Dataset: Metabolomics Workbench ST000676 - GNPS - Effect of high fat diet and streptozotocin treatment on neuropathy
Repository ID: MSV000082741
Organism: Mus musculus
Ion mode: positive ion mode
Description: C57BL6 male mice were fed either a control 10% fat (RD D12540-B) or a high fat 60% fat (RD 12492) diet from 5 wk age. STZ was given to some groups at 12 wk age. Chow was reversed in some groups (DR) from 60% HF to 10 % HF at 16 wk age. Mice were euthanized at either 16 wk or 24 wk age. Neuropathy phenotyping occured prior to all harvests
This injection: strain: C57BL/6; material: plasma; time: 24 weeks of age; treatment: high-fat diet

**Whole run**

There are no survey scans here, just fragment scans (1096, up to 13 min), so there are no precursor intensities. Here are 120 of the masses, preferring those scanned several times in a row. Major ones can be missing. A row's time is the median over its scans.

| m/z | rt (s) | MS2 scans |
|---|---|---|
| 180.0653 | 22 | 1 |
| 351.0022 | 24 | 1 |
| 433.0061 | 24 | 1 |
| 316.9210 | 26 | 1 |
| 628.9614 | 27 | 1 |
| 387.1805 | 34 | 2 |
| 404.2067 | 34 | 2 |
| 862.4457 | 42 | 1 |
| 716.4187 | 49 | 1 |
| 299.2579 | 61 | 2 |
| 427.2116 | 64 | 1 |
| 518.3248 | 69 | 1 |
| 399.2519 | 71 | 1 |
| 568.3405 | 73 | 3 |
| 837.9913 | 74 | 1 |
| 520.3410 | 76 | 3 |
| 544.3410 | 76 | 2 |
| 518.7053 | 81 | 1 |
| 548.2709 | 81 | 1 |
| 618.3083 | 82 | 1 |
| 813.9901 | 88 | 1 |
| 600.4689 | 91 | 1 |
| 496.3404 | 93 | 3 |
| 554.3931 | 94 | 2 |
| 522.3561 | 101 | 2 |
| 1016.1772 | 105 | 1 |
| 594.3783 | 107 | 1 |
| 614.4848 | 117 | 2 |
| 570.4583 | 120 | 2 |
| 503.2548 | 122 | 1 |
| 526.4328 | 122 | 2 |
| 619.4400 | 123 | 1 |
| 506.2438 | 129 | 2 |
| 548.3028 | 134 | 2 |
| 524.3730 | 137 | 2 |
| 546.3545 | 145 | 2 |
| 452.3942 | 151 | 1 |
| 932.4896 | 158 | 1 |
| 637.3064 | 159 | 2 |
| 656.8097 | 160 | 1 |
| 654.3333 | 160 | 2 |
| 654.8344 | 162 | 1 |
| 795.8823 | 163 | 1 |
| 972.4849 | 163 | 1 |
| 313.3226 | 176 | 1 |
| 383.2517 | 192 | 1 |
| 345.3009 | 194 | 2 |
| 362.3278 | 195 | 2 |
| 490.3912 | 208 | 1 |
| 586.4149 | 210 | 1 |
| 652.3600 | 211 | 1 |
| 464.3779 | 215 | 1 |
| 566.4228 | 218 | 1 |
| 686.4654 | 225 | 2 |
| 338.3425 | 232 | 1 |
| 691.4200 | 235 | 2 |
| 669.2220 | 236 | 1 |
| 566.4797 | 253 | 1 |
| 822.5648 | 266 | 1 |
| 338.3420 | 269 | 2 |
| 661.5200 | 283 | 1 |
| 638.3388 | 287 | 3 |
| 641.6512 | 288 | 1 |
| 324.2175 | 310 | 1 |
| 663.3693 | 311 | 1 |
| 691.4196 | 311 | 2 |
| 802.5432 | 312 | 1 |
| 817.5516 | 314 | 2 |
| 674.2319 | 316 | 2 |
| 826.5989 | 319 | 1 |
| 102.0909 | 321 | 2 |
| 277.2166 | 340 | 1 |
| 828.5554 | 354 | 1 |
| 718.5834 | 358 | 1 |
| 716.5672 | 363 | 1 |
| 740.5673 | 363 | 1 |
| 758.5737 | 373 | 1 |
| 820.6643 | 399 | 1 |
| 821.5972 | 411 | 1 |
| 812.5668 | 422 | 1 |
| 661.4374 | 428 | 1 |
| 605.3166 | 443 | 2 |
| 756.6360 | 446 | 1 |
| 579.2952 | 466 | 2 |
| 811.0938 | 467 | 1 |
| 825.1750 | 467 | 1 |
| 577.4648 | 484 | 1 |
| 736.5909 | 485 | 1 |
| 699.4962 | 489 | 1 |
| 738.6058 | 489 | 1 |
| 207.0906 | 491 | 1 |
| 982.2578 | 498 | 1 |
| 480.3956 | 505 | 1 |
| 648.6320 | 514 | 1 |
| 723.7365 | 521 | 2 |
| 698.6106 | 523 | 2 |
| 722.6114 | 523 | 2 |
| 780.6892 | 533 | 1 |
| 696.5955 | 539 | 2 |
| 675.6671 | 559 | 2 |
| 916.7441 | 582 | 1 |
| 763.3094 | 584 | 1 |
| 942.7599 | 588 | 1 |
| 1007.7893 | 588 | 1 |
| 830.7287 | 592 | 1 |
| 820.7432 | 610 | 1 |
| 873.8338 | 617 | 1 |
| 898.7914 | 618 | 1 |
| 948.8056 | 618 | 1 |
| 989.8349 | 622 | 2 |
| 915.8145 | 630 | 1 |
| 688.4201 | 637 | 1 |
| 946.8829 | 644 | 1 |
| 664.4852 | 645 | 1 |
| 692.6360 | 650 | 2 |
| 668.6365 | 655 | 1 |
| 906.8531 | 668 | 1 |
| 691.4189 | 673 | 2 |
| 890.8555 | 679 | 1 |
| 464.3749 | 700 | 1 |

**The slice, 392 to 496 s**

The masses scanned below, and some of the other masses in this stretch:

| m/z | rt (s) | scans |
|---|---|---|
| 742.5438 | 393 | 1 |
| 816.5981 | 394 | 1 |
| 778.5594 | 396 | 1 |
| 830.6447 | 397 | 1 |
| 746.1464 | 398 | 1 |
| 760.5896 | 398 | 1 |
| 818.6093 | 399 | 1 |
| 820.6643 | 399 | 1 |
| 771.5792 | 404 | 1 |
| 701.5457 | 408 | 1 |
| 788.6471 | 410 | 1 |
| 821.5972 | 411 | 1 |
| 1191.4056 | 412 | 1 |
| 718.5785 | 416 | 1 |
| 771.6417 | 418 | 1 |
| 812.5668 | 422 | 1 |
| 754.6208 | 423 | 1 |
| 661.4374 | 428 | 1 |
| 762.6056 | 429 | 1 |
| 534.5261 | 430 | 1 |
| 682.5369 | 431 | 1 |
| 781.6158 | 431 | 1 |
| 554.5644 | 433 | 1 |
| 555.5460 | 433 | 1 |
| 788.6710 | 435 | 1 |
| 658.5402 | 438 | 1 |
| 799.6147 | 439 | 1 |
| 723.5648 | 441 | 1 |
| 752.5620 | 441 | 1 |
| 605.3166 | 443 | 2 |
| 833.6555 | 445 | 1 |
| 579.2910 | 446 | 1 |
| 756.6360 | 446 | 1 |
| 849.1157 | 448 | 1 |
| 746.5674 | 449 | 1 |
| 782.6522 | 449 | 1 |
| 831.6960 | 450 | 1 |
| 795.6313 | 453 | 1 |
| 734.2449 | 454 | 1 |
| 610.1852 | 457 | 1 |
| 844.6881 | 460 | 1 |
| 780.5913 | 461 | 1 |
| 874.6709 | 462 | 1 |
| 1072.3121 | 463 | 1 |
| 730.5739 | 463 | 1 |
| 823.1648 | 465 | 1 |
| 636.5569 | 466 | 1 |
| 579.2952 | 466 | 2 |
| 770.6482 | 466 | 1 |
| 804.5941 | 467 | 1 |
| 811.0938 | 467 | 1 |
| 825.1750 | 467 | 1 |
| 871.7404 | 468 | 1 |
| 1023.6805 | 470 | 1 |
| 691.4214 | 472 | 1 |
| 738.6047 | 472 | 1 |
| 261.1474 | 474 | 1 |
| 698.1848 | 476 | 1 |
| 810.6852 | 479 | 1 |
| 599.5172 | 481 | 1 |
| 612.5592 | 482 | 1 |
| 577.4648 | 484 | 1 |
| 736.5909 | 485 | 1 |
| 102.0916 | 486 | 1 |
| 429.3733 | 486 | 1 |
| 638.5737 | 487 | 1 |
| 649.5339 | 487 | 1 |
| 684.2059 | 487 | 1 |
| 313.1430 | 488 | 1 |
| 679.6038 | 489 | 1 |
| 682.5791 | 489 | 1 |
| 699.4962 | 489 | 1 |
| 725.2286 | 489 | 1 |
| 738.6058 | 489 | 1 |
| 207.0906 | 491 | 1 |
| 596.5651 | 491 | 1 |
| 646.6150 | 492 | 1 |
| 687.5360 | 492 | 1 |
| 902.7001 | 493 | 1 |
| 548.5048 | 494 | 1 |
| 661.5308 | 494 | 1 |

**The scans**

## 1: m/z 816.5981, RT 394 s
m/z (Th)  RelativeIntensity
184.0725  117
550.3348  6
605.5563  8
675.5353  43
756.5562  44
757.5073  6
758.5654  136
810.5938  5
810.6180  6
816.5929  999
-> Likely formula C48H82NO7P ([M+H]+, ion C48H83NO7P+). Class: Glycerophospholipids.

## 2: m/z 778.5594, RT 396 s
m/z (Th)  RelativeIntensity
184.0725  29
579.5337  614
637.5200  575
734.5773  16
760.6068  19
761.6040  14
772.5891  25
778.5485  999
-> Ion formula probably C43H82KNO6P+. Another ion of the same compound would help confirm this.

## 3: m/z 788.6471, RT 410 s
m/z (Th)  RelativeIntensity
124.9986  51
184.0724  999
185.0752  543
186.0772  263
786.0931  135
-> Ion formula probably C45H91NO7P+. This scan alone may not settle the call.

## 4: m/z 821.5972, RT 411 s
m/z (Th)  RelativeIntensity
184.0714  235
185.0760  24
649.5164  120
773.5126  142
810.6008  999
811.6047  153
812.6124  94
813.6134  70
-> Ion formula probably C45H87KN2O6P+. Another ion of the same compound would help confirm this. Much of the strong signal is not assigned to this ion.

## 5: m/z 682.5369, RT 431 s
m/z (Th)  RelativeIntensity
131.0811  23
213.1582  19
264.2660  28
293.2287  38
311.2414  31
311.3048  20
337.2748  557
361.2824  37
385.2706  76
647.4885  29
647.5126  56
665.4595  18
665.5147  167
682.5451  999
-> Ion formula probably C43H72NO5+.

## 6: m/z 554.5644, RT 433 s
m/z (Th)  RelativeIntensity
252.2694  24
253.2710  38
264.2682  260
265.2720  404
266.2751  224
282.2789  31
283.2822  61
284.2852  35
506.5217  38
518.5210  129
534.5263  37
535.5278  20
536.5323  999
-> Ion formula probably C34H72N3O2+. Another ion of the same compound would help confirm this.

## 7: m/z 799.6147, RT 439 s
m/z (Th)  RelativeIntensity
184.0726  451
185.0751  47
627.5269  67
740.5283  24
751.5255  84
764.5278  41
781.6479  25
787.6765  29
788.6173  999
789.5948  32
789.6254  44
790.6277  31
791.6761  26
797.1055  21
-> Ion formula probably C43H89KN2O6P+. Another ion of the same compound would help confirm this.

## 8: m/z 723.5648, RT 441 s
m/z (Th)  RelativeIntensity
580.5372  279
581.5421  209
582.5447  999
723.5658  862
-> Ion formula probably C38H80N2O8P+. Another ion of the same compound would help confirm this.

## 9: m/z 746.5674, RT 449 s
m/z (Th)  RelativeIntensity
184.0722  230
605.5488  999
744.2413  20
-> Ion formula probably C41H81NO8P+. This scan alone may not settle the call.

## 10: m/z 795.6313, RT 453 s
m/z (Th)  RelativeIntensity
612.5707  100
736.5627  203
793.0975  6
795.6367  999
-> Likely formula C44H89N2O6P ([M+Na]+, ion C44H89N2NaO6P+). Class: Sphingolipids.

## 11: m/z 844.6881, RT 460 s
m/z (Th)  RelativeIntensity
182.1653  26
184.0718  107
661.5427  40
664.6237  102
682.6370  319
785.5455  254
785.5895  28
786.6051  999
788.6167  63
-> Likely formula C48H93NO10 ([M+H]+, ion C48H94NO10+).

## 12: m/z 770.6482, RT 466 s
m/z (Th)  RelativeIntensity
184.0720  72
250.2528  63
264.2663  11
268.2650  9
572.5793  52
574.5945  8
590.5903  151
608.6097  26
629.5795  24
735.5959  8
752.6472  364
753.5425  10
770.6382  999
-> Composition C45H88NO8+; not identified further.

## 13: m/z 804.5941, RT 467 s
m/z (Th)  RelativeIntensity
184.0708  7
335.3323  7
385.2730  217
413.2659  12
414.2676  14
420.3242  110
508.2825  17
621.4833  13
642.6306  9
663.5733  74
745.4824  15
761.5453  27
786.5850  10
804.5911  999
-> Likely the lipid PE O-42:7 (C47H82NO7P, [M+H]+).

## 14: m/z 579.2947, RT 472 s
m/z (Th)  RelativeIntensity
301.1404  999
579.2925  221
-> Ion formula probably C32H44NaO8+.

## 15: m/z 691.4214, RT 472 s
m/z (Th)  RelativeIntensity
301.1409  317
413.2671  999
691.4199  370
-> Ion formula probably C40H60NaO8+. This scan alone may not settle the call.

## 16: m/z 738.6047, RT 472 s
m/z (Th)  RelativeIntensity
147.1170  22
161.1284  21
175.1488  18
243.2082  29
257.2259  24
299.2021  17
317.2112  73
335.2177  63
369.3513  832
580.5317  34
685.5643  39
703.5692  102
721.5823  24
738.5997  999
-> Tentatively CCCCCC(O)C=CC1C(O)CC(=O)C1CC=CCCCC(=O)OC1CCC2(C)C(=CCC3C2CCC2(C)C(C(C)CCCC(C)C)CCC32)C1 or a related isomer (C47H76O5, [M+NH4]+). Class: Steroids and steroid derivatives.
Possible structures for C47H76O5 [M+NH4]+ (probability):
- CCCCCC(O)C=CC1C(O)CC(=O)C1CC=CCCCC(=O)OC1CCC2(C)C(=CCC3C2CCC2(C)C(C(C)CCCC(C)C)CCC32)C1 30%
- something else 70%

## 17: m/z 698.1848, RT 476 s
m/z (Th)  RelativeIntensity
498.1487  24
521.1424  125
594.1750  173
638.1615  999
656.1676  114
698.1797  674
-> Precursor loses C2H2O to 656.1676, C2H4O2 to 638.1615.

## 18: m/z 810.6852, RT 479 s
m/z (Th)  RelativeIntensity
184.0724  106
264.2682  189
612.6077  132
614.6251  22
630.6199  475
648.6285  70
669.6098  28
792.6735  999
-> A weak lead: HexCer 42:2;O2, C48H91NO8, [M+H]+.

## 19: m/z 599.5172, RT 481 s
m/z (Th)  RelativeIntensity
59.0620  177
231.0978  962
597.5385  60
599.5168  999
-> Ion formula probably C38H67N2O3+. Another ion of the same compound would help confirm this.

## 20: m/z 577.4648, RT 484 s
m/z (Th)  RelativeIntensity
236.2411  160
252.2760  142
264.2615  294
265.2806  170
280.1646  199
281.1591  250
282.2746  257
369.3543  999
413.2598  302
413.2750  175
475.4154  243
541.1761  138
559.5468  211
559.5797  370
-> Ion formula probably C39H61O3+. This scan alone may not settle the call.

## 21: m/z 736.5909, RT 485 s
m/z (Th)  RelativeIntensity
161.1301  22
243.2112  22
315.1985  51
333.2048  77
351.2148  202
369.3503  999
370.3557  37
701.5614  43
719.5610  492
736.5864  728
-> Likely formula C47H74O5 ([M+NH4]+, ion C47H78NO5+).

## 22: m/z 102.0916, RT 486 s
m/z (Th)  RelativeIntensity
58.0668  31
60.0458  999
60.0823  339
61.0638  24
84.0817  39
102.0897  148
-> Ion formula probably C5H12NO+.

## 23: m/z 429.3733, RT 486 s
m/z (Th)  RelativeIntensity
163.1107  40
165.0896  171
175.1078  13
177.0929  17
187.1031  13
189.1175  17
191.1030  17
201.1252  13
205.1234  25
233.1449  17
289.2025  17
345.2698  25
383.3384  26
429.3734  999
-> Ion formula probably C29H49O2+. This scan alone may not settle the call.

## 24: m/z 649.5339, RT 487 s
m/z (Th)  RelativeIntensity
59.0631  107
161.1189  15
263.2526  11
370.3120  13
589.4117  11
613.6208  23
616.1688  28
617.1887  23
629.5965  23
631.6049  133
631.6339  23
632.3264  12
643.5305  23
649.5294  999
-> Composition C42H74KO2+; not identified further. Another ion of the same compound would help confirm this.

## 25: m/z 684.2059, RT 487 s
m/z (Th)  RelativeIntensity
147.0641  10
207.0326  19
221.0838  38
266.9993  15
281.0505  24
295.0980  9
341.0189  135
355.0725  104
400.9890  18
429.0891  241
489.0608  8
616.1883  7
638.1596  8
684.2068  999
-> Reads as siloxane background ion.

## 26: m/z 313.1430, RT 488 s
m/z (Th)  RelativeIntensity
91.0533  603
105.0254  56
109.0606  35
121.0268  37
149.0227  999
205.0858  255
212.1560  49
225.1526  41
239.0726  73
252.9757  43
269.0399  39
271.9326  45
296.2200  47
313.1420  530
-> [M+H]+ of C19H20O4; probably Benzyl butyl phthalate, CCCCOC(=O)c1ccccc1C(=O)OCc1ccccc1 or a near isomer. Class: Benzene and substituted derivatives.

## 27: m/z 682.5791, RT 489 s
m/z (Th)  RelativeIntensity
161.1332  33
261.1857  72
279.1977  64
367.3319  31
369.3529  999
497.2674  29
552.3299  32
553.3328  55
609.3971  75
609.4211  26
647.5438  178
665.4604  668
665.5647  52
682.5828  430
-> Likely formula C44H72O4 ([M+NH4]+, ion C44H76NO4+).

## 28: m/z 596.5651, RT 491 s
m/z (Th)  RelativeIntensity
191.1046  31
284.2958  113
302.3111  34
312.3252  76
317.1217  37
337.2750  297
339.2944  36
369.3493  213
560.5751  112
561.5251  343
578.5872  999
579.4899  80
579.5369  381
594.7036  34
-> Composition C37H74NO4+; not identified further.

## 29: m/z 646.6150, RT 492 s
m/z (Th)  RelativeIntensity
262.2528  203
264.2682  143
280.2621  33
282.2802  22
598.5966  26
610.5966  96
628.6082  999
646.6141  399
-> Composition C42H80NO3+; not identified further.

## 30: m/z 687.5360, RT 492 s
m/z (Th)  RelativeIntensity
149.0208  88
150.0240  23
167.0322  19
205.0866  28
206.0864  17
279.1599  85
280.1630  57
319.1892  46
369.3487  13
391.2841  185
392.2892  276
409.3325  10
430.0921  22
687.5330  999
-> Appears at about the same time as scan 27, and together they fit one molecule, C44H72O4, as [M+NH4]+ there and [M+Na]+ here. So this ion is probably C44H72NaO4+.

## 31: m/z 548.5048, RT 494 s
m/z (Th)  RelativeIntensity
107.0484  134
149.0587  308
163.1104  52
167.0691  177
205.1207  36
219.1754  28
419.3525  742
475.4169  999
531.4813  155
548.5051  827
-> [M+NH4]+ of C35H62O3; probably Irganox 1076, CCCCCCCCCCCCCCCCCCOC(=O)CCc1cc(C(C)(C)C)c(O)c(C(C)(C)C)c1 or a near isomer. Class: Fatty Acyls.

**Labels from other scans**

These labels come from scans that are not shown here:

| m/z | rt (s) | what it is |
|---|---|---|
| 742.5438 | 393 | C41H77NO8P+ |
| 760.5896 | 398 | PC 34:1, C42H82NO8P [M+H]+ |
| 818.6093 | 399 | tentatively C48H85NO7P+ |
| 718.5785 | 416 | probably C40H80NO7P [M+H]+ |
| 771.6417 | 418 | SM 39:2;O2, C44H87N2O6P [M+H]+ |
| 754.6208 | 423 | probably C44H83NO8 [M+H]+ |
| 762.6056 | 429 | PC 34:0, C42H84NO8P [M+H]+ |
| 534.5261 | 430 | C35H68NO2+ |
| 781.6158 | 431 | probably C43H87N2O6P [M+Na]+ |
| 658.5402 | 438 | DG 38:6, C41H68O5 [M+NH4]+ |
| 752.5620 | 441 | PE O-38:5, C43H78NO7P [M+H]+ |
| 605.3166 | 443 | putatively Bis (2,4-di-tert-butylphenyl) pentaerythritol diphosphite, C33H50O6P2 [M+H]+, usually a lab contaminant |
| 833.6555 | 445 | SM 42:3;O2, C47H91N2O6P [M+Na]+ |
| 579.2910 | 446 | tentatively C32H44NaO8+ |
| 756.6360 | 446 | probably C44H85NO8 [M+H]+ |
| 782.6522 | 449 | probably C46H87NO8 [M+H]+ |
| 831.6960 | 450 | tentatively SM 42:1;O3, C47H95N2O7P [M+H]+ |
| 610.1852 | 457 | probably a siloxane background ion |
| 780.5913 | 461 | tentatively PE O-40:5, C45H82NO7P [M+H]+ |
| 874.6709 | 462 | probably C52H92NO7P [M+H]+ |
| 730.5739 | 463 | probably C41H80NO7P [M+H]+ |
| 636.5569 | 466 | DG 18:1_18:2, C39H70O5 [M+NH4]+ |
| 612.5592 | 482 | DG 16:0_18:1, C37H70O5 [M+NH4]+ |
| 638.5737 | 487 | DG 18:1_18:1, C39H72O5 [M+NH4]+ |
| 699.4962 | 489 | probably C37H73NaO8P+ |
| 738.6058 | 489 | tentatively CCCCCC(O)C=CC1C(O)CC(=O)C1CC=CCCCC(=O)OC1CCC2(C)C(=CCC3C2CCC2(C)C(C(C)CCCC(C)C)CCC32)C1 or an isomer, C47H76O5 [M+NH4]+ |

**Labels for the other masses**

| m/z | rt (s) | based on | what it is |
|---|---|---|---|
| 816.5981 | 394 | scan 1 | probably C48H82NO7P [M+H]+ |
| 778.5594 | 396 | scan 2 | tentatively C43H82KNO6P+ |
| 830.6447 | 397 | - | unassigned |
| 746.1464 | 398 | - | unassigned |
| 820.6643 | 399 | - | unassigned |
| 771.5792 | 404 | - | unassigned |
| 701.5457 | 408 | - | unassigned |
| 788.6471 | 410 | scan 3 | tentatively C45H91NO7P+ |
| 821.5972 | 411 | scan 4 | tentatively C45H87KN2O6P+ (the spectrum may be mixed) |
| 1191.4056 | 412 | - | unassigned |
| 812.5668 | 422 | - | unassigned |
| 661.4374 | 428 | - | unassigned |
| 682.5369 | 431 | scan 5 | tentatively C43H72NO5+ |
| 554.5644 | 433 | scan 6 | tentatively C34H72N3O2+ |
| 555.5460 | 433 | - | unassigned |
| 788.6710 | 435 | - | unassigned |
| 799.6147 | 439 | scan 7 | tentatively C43H89KN2O6P+ |
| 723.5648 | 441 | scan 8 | tentatively C38H80N2O8P+ |
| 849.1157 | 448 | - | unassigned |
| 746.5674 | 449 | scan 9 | tentatively C41H81NO8P+ |
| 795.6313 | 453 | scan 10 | probably C44H89N2O6P [M+Na]+ |
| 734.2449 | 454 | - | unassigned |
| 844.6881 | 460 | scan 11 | probably C48H93NO10 [M+H]+ |
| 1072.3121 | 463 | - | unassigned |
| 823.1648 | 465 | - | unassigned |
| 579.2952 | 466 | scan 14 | tentatively C32H44NaO8+ |
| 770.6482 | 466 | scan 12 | probably C45H88NO8+ |
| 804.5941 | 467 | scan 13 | likely PE O-42:7, C47H82NO7P [M+H]+ |
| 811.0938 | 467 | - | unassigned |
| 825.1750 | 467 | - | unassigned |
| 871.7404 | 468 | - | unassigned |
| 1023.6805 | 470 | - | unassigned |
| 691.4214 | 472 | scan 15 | tentatively C40H60NaO8+ |
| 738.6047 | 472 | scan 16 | tentatively CCCCCC(O)C=CC1C(O)CC(=O)C1CC=CCCCC(=O)OC1CCC2(C)C(=CCC3C2CCC2(C)C(C(C)CCCC(C)C)CCC32)C1 or an isomer, C47H76O5 [M+NH4]+ |
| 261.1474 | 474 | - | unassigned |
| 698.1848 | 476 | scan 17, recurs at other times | unassigned (perhaps background, or a peak's tail) |
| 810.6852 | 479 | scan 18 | tentatively HexCer 42:2;O2, C48H91NO8 [M+H]+ |
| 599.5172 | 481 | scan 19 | tentatively C38H67N2O3+ |
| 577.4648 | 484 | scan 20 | tentatively C39H61O3+ |
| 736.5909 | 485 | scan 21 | probably C47H74O5 [M+NH4]+ |
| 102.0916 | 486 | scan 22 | tentatively C5H12NO+ |
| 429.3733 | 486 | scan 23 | tentatively C29H49O2+ |
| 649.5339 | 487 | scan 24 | probably C42H74KO2+ |
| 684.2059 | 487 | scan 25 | probably a siloxane background ion |
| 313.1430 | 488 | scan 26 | likely Benzyl butyl phthalate or an isomer, C19H20O4 [M+H]+, usually a lab contaminant |
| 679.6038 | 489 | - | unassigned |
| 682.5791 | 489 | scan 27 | probably C44H72O4 [M+NH4]+ |
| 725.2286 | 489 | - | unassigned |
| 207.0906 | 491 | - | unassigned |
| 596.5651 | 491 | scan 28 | probably C37H74NO4+ |
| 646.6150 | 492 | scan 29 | probably C42H80NO3+ |
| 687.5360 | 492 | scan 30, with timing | probably [M+Na]+ of the molecule that gives 682.5791 (C44H72O4) |
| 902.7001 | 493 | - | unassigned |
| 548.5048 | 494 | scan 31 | likely Irganox 1076 or an isomer, C35H62O3 [M+NH4]+, usually a lab contaminant |
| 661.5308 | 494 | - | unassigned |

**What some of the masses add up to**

- At 489 s, 2 masses probably come from one molecule, C44H72O4: 682.5791 [M+NH4]+ and 687.5360 [M+Na]+.